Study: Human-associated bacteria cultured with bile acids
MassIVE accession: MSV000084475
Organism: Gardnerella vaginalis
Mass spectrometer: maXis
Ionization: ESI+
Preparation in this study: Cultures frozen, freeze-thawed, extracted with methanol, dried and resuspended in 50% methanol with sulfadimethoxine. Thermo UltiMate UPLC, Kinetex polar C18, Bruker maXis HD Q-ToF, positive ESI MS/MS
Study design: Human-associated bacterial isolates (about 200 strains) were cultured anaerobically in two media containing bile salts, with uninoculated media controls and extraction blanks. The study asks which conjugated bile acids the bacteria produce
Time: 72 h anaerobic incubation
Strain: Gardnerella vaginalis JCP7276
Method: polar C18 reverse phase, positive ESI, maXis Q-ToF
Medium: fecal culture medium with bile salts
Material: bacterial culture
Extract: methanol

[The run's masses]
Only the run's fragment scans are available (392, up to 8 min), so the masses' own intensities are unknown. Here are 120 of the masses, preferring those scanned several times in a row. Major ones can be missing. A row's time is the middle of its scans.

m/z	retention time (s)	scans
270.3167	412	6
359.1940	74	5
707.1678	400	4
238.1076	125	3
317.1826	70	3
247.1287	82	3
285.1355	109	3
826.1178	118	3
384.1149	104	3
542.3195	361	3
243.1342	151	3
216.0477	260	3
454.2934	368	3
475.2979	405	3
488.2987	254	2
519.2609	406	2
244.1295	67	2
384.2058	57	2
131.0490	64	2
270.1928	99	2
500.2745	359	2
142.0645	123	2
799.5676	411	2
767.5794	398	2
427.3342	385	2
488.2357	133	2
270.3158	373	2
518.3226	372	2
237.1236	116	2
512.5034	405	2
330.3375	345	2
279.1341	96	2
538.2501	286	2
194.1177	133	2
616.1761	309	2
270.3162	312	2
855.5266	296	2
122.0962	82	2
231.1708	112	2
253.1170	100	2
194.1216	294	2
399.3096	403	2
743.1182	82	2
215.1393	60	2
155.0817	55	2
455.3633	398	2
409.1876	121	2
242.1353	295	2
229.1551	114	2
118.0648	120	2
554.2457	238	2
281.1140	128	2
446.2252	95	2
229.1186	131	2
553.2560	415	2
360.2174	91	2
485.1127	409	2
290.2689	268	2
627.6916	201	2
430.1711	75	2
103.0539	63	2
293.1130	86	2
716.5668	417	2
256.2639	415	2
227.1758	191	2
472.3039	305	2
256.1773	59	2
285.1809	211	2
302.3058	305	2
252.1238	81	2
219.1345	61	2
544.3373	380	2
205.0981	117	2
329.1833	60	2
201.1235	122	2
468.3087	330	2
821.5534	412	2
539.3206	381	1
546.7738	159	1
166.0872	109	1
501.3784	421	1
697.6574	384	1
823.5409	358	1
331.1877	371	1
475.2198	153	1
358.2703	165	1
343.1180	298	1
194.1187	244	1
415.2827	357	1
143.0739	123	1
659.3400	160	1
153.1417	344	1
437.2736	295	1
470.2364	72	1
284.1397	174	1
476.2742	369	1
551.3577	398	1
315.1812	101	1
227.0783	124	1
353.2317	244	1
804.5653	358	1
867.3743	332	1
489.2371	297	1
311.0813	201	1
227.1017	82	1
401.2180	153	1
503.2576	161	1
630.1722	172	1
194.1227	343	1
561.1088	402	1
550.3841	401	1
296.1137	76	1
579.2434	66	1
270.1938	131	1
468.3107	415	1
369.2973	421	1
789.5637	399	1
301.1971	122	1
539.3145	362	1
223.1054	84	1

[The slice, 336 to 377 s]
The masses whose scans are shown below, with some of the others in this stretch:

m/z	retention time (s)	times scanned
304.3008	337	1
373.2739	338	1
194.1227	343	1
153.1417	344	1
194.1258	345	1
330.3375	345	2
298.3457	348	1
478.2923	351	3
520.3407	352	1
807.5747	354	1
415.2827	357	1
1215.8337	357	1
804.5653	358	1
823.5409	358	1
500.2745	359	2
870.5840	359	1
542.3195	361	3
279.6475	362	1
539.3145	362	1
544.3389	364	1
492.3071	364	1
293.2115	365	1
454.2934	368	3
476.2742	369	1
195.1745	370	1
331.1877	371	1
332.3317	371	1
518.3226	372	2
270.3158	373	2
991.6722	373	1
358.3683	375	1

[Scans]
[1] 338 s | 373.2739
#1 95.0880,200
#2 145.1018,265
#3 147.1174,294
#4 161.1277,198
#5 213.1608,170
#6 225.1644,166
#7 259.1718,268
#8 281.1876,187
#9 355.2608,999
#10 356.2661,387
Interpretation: Ion formula C24H37O3+; adduct and structure open.

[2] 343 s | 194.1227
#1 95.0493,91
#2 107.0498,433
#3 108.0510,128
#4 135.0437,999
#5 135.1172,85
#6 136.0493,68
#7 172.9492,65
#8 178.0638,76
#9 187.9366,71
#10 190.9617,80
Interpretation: No confident match or formula.

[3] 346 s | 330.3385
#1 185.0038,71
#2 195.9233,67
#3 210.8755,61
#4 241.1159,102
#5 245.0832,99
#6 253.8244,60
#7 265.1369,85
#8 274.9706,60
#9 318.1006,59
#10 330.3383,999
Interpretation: Best ion formula, uncertain: C20H44NO2+. This scan alone may not settle the call.

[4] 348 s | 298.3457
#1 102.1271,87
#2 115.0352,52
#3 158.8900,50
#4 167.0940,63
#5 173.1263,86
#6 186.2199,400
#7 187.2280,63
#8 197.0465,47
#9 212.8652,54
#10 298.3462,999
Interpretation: Ion formula C20H44N+; adduct and structure open. This scan alone may not settle the call.

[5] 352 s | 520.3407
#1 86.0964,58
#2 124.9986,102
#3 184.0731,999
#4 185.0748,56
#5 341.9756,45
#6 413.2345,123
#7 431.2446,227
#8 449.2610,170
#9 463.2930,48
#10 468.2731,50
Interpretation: Tentatively the lipid LPC 18:2 (C26H50NO7P, [M+H]+).
Peaks:
  86.0964 = C5H12N+
  184.0731 = C5H15NO4P+
  431.2446 = C21H38NO6P+•

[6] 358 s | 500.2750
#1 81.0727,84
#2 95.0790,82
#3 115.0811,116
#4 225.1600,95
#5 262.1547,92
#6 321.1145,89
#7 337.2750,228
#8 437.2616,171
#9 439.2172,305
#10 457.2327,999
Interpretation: Probably LPE 18:2, C23H44NO7P, as [M+Na]+.
Peaks:
  262.1547 = C10H26NNaO3P+
  337.2750 = C21H37O3+
  457.2327 = C21H39NaO7P+ loss of C2H5N

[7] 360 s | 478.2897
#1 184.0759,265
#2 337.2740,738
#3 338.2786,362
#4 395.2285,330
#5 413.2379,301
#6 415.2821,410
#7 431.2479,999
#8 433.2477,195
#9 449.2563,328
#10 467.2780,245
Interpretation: Ion formula C23H45NO7P+; adduct and structure open. This scan alone may not settle the call.

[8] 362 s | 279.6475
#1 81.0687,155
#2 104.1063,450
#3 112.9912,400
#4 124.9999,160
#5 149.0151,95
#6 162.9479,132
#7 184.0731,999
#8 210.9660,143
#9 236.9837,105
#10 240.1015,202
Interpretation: Not annotated.

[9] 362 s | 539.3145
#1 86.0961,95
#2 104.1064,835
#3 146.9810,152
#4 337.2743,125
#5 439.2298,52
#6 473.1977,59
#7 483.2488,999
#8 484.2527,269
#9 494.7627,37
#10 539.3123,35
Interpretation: Small ions: 104.1064 C5H14NO+, 86.0961 C5H12N+.

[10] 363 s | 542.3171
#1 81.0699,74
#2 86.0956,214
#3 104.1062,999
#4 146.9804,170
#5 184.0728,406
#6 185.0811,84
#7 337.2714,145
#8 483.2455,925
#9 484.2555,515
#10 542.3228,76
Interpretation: Small ions: 104.1062 C5H14NO+, 86.0956 C5H12N+, 81.0699 C6H9+.

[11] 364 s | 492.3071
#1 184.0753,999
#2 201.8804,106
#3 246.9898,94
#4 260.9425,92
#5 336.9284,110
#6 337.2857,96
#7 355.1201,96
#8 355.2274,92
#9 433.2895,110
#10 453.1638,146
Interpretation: Tentatively the lipid LPC 16:2 (C24H46NO7P, [M+H]+).
Peaks:
  184.0753 = C12H10NO+
  337.2857 = C18H42O3P+
  355.2274 = C23H31O3+

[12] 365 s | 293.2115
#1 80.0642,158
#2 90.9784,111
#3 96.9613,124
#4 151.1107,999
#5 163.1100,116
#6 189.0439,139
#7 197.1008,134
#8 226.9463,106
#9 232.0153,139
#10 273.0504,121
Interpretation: Best ion formula, uncertain: C18H29O3+. This scan alone may not settle the call. Much of the strong signal is not assigned to this ion.

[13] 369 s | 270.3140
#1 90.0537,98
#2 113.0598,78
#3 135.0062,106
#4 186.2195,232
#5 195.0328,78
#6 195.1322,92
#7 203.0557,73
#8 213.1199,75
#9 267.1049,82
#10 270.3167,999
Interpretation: Best ion formula, uncertain: C18H40N+. This scan alone may not settle the call.

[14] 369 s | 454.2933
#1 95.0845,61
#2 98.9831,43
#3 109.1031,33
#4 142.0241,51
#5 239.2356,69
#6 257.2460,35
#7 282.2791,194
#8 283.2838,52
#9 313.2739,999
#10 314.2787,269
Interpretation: Fragments are those of a lysophosphatidylethanolamine. Mass fits LPE 16:0, C21H44NO7P, as [M+H]+. The spectrum gives chain length, not branching or attachment site.
Peaks:
  95.0845 = C7H11+
  239.2356 = C16H31O+
  282.2791 = C18H36NO+
  313.2739 = C19H37O3+

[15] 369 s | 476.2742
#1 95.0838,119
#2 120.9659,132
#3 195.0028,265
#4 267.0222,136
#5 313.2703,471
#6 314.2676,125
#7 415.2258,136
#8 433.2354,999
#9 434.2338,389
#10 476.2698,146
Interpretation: Appears at about the same time as scan 14, and the two masses fit one molecule, C21H44NO7P, as [M+H]+ there and [M+Na]+ here. That would make the ion C21H44NNaO7P+.

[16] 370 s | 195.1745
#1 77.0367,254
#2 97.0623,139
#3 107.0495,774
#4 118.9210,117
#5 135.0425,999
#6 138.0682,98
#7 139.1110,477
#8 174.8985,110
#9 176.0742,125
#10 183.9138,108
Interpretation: C13H23O+; most likely C13H22O as [M+H]+. No structure assigned. Much of the strong signal is not assigned to this ion.

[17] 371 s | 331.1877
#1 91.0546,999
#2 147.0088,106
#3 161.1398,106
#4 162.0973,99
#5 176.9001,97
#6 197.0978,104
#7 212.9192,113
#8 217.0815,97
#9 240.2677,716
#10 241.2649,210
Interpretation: Small ions: 161.1398 C6H17N4O+, 91.0546 C7H7+.

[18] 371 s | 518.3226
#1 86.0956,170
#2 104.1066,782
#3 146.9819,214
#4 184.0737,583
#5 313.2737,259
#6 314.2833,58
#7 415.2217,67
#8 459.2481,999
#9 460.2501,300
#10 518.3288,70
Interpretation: C24H50NO7P, [M+Na]+: LPC 16:0 or an isomer (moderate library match). (lysophosphatidylcholine).
Peaks:
  86.0956 = C5H12N+
  104.1066 = C5H14NO+
  146.9819 = C2H5NaO4P+
  313.2737 = C19H37O3+
  415.2217 = C19H37NaO6P+
  459.2481 = C21H41NaO7P+ loss of C3H9N

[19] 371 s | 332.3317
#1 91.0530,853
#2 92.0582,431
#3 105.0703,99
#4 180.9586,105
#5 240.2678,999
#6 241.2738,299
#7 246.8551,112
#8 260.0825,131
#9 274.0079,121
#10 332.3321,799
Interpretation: Ion formula C23H42N+; adduct and structure open. This scan alone may not settle the call.

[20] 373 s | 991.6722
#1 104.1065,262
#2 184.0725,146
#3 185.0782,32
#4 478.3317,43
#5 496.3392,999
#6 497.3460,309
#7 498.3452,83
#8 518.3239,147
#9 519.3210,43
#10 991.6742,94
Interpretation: Elutes with scan 18, and together they fit one molecule, C24H50NO7P, as [M+Na]+ there and [2M+H]+ here. That would make the ion C48H101N2O14P2+.
Peaks:
  104.1065 = C5H14NO+
  184.0725 = C5H15NO4P+
  991.6742 = C48H101N2O14P2+ precursor

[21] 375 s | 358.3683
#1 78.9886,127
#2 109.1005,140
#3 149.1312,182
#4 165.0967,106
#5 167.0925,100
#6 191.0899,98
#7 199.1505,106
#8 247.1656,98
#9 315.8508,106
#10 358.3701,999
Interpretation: Best ion formula, uncertain: C22H48NO2+.

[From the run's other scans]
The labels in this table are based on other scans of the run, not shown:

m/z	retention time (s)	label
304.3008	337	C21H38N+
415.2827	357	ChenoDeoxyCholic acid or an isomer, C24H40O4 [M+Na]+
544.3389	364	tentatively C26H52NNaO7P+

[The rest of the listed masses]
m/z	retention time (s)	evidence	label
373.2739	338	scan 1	probably C24H37O3+
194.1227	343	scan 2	unknown
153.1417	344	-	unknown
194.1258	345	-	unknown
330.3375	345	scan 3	tentatively C20H44NO2+
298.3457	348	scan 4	probably C20H44N+
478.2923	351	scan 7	probably C23H45NO7P+
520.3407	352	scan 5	tentatively LPC 18:2, C26H50NO7P [M+H]+
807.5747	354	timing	probably [2M+Na]+ of the molecule that gives 415.2827 (ChenoDeoxyCholic acid or an isomer)
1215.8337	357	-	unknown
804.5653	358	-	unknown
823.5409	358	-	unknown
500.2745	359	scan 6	likely LPE 18:2, C23H44NO7P [M+Na]+
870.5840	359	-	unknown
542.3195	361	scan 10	unknown
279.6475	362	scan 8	unknown
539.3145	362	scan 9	unknown
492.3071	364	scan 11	tentatively LPC 16:2, C24H46NO7P [M+H]+
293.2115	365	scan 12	tentatively C18H29O3+ (the spectrum may be mixed)
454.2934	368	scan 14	LPE 16:0, C21H44NO7P [M+H]+
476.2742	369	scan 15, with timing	probably [M+Na]+ of the molecule that gives 454.2934 (LPE 16:0)
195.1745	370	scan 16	probably C13H22O [M+H]+ (the spectrum may be mixed)
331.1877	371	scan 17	unknown
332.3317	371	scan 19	probably C23H42N+
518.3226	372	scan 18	tentatively LPC 16:0 or an isomer, C24H50NO7P [M+Na]+
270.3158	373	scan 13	tentatively C18H40N+
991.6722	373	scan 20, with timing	probably [2M+H]+ of the molecule that gives 518.3226 (tentatively LPC 16:0 or an isomer)
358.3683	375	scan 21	tentatively C22H48NO2+

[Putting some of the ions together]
- At 357 s, 2 masses probably come from one molecule, ChenoDeoxyCholic acid or an isomer (C24H40O4): 415.2827 [M+Na]+ and 807.5747 [2M+Na]+.
- At 368 s, 2 masses probably come from one molecule, LPE 16:0 (C21H44NO7P): 454.2934 [M+H]+ and 476.2742 [M+Na]+.
- At 372 s, 2 masses probably come from one molecule, tentatively LPC 16:0 or an isomer (C24H50NO7P): 518.3226 [M+Na]+ and 991.6722 [2M+H]+.